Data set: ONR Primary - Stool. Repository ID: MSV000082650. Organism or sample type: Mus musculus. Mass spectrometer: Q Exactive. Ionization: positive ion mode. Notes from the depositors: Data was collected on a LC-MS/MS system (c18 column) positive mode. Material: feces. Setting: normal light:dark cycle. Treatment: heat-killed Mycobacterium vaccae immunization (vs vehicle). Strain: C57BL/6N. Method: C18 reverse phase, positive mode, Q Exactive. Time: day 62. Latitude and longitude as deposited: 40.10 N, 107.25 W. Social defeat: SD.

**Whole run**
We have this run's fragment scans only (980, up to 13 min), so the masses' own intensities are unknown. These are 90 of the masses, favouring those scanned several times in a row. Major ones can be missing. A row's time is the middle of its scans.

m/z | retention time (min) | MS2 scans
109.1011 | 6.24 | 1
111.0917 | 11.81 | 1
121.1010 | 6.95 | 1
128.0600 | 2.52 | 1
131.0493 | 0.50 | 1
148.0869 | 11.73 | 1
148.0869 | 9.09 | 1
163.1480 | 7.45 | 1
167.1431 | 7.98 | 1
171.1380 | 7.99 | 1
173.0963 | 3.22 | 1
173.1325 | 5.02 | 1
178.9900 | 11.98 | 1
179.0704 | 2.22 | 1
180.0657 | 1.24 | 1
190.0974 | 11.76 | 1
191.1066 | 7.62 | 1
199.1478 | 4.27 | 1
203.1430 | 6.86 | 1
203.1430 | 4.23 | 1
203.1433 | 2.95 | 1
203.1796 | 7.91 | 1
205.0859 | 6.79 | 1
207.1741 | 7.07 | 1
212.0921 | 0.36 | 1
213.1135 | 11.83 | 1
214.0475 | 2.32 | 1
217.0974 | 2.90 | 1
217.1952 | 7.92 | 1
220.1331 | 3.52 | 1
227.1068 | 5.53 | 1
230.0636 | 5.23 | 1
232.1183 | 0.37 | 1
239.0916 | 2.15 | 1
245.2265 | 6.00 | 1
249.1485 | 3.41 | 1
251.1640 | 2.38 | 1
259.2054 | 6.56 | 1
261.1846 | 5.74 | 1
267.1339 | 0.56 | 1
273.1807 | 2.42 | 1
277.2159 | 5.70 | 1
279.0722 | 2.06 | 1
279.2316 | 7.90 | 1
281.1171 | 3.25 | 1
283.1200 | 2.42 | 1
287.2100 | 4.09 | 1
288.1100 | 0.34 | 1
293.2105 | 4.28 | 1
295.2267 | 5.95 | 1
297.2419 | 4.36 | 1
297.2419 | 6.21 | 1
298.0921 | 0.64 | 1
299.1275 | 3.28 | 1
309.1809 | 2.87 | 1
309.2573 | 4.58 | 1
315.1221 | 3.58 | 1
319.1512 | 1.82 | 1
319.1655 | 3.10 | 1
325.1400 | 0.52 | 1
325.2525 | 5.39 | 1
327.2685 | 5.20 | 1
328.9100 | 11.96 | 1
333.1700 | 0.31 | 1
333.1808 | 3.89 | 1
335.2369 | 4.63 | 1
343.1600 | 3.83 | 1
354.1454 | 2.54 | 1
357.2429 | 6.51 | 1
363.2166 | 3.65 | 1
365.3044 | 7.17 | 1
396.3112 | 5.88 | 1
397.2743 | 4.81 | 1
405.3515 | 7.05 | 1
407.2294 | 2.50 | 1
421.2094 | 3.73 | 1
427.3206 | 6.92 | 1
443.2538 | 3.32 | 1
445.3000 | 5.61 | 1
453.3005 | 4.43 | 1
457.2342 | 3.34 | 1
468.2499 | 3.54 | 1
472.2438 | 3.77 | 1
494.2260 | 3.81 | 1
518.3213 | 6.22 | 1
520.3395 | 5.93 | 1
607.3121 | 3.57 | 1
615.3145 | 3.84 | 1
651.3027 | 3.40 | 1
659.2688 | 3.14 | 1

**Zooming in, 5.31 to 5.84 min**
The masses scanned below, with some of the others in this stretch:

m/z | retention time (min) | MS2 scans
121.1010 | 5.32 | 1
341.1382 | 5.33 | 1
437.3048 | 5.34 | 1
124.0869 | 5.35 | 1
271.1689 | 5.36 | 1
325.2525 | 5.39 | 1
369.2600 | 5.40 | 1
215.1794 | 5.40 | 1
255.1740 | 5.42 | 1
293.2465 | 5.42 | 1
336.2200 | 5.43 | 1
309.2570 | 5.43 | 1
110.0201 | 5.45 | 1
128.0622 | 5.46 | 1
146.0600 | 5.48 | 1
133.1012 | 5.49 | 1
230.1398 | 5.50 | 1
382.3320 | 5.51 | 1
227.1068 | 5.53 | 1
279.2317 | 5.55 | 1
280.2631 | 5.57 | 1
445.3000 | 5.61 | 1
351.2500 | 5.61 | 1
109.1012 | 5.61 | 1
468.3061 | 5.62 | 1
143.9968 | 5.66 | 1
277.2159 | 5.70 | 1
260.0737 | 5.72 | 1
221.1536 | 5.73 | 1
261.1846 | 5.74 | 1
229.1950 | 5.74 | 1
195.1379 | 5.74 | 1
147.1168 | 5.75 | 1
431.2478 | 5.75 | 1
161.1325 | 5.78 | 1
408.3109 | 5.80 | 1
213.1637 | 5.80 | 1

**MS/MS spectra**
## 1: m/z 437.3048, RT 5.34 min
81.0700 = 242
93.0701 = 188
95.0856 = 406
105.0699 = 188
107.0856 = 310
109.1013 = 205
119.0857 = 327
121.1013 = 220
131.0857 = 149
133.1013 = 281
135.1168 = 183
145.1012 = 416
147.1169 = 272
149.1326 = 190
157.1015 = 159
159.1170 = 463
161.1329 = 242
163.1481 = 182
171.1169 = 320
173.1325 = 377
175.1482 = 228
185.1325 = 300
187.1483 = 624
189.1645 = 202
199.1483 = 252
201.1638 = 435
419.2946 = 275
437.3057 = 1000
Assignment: Level 3: related to the [M+H]+ ion of Dysolenticin B, CC(C)=CC1C=C(C2CCC3(C)C4=CCC5C(C)(C)C(=O)CCC5(C)C4CCC23C)C(=O)O1, with -CH2 (-14.0157 Da). Likely C29H40O3, observed as [M+H]+. Treat the relationship as a lead only.
Peaks:
93.0701 C7H9+
105.0699 C8H9+
107.0856 C8H11+
119.0857 C9H11+
121.1013 C9H13+
131.0857 C10H11+
133.1013 C10H13+
135.1168 C10H15+
145.1012 C11H13+
147.1169 C11H15+
149.1326 C11H17+
157.1015 C12H13+
159.1170 C12H15+
161.1329 C12H17+
163.1481 C12H19+
171.1169 C13H15+
173.1325 C13H17+
175.1482 C13H19+
185.1325 C14H17+
187.1483 C14H19+
189.1645 C14H21+
199.1483 C15H19+
201.1638 C15H21+
419.2946 C29H39O2+ loss of H2O
437.3057 C29H41O3+ (precursor)

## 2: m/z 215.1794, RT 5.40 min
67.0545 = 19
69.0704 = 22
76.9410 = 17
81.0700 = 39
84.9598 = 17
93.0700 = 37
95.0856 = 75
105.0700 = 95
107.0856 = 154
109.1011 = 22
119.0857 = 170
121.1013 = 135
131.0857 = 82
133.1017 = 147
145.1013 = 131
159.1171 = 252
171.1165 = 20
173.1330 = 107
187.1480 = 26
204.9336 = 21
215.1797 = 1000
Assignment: Ion formula C16H23+; adduct and structure open.
Peaks:
67.0545 C5H7+
69.0704 C5H9+
81.0700 C6H9+
93.0700 C7H9+
95.0856 C7H11+
105.0700 C8H9+
107.0856 C8H11+
109.1011 C8H13+
119.0857 C9H11+ loss of C7H12
121.1013 C9H13+ loss of C7H10
131.0857 C10H11+ loss of C6H12
133.1017 C10H13+ loss of C6H10
145.1013 C11H13+ loss of C5H10
159.1171 C12H15+ loss of C4H8
171.1165 C13H15+ loss of C3H8
173.1330 C13H17+ loss of C3H6
187.1480 C14H19+ loss of C2H4
215.1797 C16H23+ (precursor)

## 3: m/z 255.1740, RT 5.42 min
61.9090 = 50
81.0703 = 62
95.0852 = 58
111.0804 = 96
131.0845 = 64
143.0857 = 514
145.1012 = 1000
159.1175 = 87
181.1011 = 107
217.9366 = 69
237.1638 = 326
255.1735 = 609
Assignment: Best ion formula, uncertain: C18H23O+.
Peaks:
81.0703 C6H9+
95.0852 C7H11+
111.0804 C7H11O+
143.0857 C11H11+
145.1012 C11H13+
159.1175 C12H15+ loss of C6H8O
181.1011 C14H13+ loss of C4H10O
237.1638 C18H21+ loss of H2O
255.1735 C18H23O+ (precursor)

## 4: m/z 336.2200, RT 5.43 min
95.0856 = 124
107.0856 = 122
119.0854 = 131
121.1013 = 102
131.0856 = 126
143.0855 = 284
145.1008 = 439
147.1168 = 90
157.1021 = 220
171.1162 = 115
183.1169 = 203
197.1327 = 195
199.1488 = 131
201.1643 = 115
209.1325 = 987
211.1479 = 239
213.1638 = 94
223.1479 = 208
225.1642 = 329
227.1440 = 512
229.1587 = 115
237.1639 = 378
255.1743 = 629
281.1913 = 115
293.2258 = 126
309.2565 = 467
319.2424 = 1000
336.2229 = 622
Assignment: Probably not a sample metabolite as such: calcium adduct ion, CaC18H34NO2+.

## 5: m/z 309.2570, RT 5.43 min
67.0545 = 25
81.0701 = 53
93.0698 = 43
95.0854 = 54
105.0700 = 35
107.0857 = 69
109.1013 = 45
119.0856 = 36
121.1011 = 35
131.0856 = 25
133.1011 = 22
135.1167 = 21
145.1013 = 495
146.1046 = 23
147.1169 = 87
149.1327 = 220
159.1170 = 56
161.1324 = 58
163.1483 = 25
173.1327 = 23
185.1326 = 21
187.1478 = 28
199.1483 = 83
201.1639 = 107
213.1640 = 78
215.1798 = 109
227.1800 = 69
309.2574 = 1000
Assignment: Ion formula C23H33+; adduct and structure open. Possibly formed in the source.
Peaks:
67.0545 C5H7+
81.0701 C6H9+
93.0698 C7H9+
95.0854 C7H11+
105.0700 C8H9+
107.0857 C8H11+
109.1013 C8H13+
119.0856 C9H11+
121.1011 C9H13+
131.0856 C10H11+
133.1011 C10H13+
135.1167 C10H15+
145.1013 C11H13+
147.1169 C11H15+
149.1327 C11H17+
159.1170 C12H15+
161.1324 C12H17+
163.1483 C12H19+
173.1327 C13H17+
185.1326 C14H17+
187.1478 C14H19+
199.1483 C15H19+
201.1639 C15H21+
213.1640 C16H21+ loss of C7H12
215.1798 C16H23+ loss of C7H10
227.1800 C17H23+ loss of C6H10
309.2574 C23H33+ (precursor)

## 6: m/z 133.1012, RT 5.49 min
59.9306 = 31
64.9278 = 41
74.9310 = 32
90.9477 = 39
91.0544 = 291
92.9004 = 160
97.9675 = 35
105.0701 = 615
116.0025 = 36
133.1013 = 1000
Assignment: Ion formula C10H13+; adduct and structure open. This scan alone may not settle the call.
Peaks:
91.0544 C7H7+ loss of C3H6
105.0701 C8H9+ loss of C2H4
133.1013 C10H13+ (precursor)

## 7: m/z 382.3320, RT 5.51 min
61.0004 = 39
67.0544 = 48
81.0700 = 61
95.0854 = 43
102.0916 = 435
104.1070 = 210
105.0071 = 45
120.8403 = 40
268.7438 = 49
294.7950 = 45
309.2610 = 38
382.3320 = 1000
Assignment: Ion formula C23H44NO3+; adduct and structure open. Likely class: Fatty Acyls.
Peaks:
67.0544 C5H7+
81.0700 C6H9+
95.0854 C7H11+
102.0916 C5H12NO+
104.1070 C5H14NO+
382.3320 C23H44NO3+ (precursor)

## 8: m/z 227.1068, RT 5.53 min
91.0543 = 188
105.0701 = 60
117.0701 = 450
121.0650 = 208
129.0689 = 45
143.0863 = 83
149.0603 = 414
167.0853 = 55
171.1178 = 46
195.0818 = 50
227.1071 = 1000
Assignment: Ion formula C15H15O2+; adduct and structure open.
Peaks:
91.0543 C7H7+
105.0701 C8H9+
117.0701 C9H9+
121.0650 C8H9O+
143.0863 C11H11+ loss of C4H4O2
149.0603 C9H9O2+ loss of C6H6
167.0853 C13H11+ loss of C2H4O2
171.1178 C13H15+ loss of C2O2
227.1071 C15H15O2+ (precursor)

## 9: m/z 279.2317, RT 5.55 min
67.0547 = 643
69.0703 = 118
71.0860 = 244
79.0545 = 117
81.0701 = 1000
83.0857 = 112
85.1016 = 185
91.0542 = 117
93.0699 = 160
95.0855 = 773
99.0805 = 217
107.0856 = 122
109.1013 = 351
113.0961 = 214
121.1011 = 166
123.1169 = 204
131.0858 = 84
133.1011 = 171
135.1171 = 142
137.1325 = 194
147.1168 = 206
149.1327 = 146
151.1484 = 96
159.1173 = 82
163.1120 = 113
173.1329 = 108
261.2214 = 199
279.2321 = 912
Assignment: Ion formula C18H31O2+; adduct and structure open.
Peaks:
67.0547 C5H7+
69.0703 C5H9+
71.0860 C5H11+
79.0545 C6H7+
81.0701 C6H9+
83.0857 C6H11+
85.1016 C6H13+
91.0542 C7H7+
93.0699 C7H9+
95.0855 C7H11+
99.0805 C6H11O+
107.0856 C8H11+
109.1013 C8H13+
113.0961 C7H13O+
121.1011 C9H13+
123.1169 C9H15+
131.0858 C10H11+
133.1011 C10H13+
135.1171 C10H15+
137.1325 C10H17+
147.1168 C11H15+
149.1327 C11H17+
151.1484 C11H19+
163.1120 C11H15O+
261.2214 C18H29O+ loss of H2O
279.2321 C18H31O2+ (precursor)

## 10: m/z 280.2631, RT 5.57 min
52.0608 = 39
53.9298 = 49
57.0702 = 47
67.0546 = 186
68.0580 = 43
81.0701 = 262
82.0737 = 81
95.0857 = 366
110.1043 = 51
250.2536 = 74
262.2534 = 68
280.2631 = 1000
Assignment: Ion formula C18H34NO+; adduct and structure open. Likely class: Prenol lipids.
Peaks:
57.0702 C4H9+
67.0546 C5H7+
81.0701 C6H9+
95.0857 C7H11+
250.2536 C17H32N+ loss of CH2O
262.2534 C18H32N+ loss of H2O
280.2631 C18H34NO+ (precursor)

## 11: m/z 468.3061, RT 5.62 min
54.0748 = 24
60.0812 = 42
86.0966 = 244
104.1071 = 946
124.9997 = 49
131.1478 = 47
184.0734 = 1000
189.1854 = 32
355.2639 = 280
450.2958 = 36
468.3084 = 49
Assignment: LPC 14:0, C22H46NO7P, [M+H]+; lysophosphatidylcholine by its class-specific fragments. The spectrum gives chain length, not branching or attachment site.
Peaks:
60.0812 C3H10N+
86.0966 C5H12N+
104.1071 C5H14NO+
124.9997 C2H6O4P+
184.0734 C5H15NO4P+
468.3084 C22H47NO7P+ (precursor)

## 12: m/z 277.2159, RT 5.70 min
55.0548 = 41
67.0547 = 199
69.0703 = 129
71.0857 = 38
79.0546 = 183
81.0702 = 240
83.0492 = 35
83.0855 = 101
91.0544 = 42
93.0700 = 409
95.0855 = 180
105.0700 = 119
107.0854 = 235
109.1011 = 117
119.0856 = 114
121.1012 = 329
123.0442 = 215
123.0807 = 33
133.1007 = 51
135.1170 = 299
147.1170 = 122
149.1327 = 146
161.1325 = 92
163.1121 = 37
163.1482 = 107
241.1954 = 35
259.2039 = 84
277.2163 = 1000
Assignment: [M+H-H2O]+ of FA 18:3;O, C18H30O3; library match, given at the level the spectrum supports. Class: fatty acid.
Peaks:
55.0548 C4H7+
67.0547 C5H7+
69.0703 C5H9+
79.0546 C6H7+
81.0702 C6H9+
83.0855 C6H11+
91.0544 C7H7+
93.0700 C7H9+
95.0855 C7H11+
105.0700 C8H9+
107.0854 C8H11+
109.1011 C8H13+
119.0856 C9H11+
121.1012 C9H13+
133.1007 C10H13+
135.1170 C10H15+
147.1170 C11H15+
149.1327 C11H17+
161.1325 C12H17+
163.1482 C12H19+
241.1954 C18H25+ loss of 2 H2O
277.2163 C18H29O2+ (precursor)

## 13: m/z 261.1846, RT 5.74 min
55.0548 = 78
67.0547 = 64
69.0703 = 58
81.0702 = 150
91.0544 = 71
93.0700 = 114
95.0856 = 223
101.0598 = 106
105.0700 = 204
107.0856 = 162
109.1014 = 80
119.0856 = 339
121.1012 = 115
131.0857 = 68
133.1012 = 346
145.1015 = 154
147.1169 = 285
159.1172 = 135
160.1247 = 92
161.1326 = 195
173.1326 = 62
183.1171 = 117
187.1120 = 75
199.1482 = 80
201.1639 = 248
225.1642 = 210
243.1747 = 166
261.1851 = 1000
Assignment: Ion formula C17H25O2+; adduct and structure open. Possibly formed in the source.
Peaks:
55.0548 C4H7+
67.0547 C5H7+
69.0703 C5H9+
81.0702 C6H9+
91.0544 C7H7+
93.0700 C7H9+
95.0856 C7H11+
101.0598 C5H9O2+
105.0700 C8H9+
107.0856 C8H11+
109.1014 C8H13+
119.0856 C9H11+
121.1012 C9H13+
131.0857 C10H11+
133.1012 C10H13+
145.1015 C11H13+
147.1169 C11H15+
159.1172 C12H15+
160.1247 C12H16+•
161.1326 C12H17+
173.1326 C13H17+ loss of C4H8O2
183.1171 C14H15+
187.1120 C13H15O+ loss of C4H10O
199.1482 C15H19+ loss of C2H6O2
201.1639 C15H21+ loss of C2H4O2
225.1642 C17H21+ loss of 2 H2O
243.1747 C17H23O+ loss of H2O
261.1851 C17H25O2+ (precursor)

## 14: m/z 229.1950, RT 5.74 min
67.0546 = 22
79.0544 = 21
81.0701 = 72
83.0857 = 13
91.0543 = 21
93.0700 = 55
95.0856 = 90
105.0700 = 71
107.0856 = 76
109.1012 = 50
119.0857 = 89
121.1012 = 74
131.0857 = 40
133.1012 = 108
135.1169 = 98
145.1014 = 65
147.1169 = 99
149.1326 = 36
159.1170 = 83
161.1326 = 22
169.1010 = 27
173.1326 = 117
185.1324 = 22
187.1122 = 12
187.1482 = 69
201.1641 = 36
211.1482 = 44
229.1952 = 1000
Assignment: Ion formula C17H25+; adduct and structure open.
Peaks:
67.0546 C5H7+
79.0544 C6H7+
81.0701 C6H9+
83.0857 C6H11+
91.0543 C7H7+
93.0700 C7H9+
95.0856 C7H11+
105.0700 C8H9+
107.0856 C8H11+
109.1012 C8H13+
119.0857 C9H11+
121.1012 C9H13+
131.0857 C10H11+ loss of C7H14
133.1012 C10H13+ loss of C7H12
135.1169 C10H15+ loss of C7H10
145.1014 C11H13+ loss of C6H12
147.1169 C11H15+ loss of C6H10
149.1326 C11H17+ loss of C6H8
159.1170 C12H15+ loss of C5H10
161.1326 C12H17+ loss of C5H8
173.1326 C13H17+ loss of C4H8
185.1324 C14H17+ loss of C3H8
187.1482 C14H19+ loss of C3H6
201.1641 C15H21+ loss of C2H4
229.1952 C17H25+ (precursor)

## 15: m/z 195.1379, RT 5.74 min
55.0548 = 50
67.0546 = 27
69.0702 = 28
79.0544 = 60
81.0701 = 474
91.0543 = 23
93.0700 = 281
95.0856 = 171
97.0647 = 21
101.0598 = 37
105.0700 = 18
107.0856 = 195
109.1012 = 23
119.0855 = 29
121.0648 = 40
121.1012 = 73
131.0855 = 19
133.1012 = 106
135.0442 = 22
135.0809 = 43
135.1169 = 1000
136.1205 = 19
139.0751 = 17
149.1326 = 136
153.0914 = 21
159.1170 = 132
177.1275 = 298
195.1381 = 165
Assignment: Ion formula C12H19O2+; adduct and structure open.
Peaks:
55.0548 C4H7+
79.0544 C6H7+
81.0701 C6H9+
93.0700 C7H9+
95.0856 C7H11+
107.0856 C8H11+ loss of C4H8O2
121.0648 C8H9O+ loss of C4H10O
121.1012 C9H13+ loss of C3H6O2
133.1012 C10H13+ loss of C2H6O2
135.0809 C9H11O+ loss of C3H8O
135.1169 C10H15+ loss of C2H4O2
149.1326 C11H17+ loss of CH2O2
159.1170 C12H15+ loss of 2 H2O
177.1275 C12H17O+ loss of H2O
195.1381 C12H19O2+ (precursor)

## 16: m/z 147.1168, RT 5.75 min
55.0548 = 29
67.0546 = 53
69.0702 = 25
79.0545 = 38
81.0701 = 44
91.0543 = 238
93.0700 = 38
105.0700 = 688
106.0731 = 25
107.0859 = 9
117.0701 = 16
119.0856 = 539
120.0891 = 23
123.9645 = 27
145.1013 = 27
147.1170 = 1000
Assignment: Ion formula C11H15+; adduct and structure open.
Peaks:
55.0548 C4H7+ loss of C7H8
67.0546 C5H7+ loss of C6H8
79.0545 C6H7+ loss of C5H8
81.0701 C6H9+ loss of C5H6
91.0543 C7H7+ loss of C4H8
93.0700 C7H9+ loss of C4H6
105.0700 C8H9+ loss of C3H6
119.0856 C9H11+ loss of C2H4
147.1170 C11H15+ (precursor)

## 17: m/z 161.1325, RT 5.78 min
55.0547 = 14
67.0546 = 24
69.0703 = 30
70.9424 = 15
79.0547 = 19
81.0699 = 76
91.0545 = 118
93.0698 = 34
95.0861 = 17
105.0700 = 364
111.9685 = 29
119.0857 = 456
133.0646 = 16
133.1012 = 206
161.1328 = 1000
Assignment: Ion formula C12H17+; adduct and structure open.
Peaks:
67.0546 C5H7+ loss of C7H10
69.0703 C5H9+ loss of C7H8
79.0547 C6H7+ loss of C6H10
81.0699 C6H9+ loss of C6H8
91.0545 C7H7+ loss of C5H10
93.0698 C7H9+ loss of C5H8
105.0700 C8H9+ loss of C4H8
119.0857 C9H11+ loss of C3H6
133.1012 C10H13+ loss of C2H4
161.1328 C12H17+ (precursor)

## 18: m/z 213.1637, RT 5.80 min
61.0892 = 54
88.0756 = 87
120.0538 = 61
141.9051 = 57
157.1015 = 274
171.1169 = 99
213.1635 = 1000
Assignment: Ion formula C16H21+; adduct and structure open. Possibly formed in the source.
Peaks:
157.1015 C12H13+ loss of C4H8
171.1169 C13H15+ loss of C3H6
213.1635 C16H21+ (precursor)

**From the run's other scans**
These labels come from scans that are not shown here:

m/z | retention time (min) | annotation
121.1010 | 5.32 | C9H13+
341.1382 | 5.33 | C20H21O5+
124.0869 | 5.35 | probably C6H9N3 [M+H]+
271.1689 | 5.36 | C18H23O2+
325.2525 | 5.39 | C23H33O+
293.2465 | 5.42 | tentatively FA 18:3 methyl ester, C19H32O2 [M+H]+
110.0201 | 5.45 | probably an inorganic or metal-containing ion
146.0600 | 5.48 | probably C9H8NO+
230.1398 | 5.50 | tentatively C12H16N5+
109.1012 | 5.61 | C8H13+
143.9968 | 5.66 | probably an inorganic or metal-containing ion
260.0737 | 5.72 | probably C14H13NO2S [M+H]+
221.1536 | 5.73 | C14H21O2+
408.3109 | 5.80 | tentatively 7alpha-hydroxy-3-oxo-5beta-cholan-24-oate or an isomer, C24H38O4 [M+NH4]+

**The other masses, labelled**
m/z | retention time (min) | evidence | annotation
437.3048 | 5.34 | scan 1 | probably C29H40O3 [M+H]+
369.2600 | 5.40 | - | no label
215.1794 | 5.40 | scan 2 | C16H23+
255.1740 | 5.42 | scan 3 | tentatively C18H23O+
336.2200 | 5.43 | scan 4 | probably a calcium adduct ion
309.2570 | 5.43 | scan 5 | probably C23H33+
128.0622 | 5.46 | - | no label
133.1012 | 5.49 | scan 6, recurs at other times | probably C10H13+ (perhaps background, or a peak's tail)
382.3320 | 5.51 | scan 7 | C23H44NO3+
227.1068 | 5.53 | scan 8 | C15H15O2+
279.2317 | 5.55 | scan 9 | C18H31O2+
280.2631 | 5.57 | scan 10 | C18H34NO+
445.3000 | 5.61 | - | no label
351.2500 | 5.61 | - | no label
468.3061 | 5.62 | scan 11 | LPC 14:0, C22H46NO7P [M+H]+
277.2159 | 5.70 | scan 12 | putatively FA 18:3;O, C18H30O3 [M+H-H2O]+
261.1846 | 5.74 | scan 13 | C17H25O2+
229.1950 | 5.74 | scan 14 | C17H25+
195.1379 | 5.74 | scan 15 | C12H19O2+
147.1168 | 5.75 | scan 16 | C11H15+
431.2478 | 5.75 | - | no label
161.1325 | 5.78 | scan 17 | C12H17+
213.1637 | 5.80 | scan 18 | C16H21+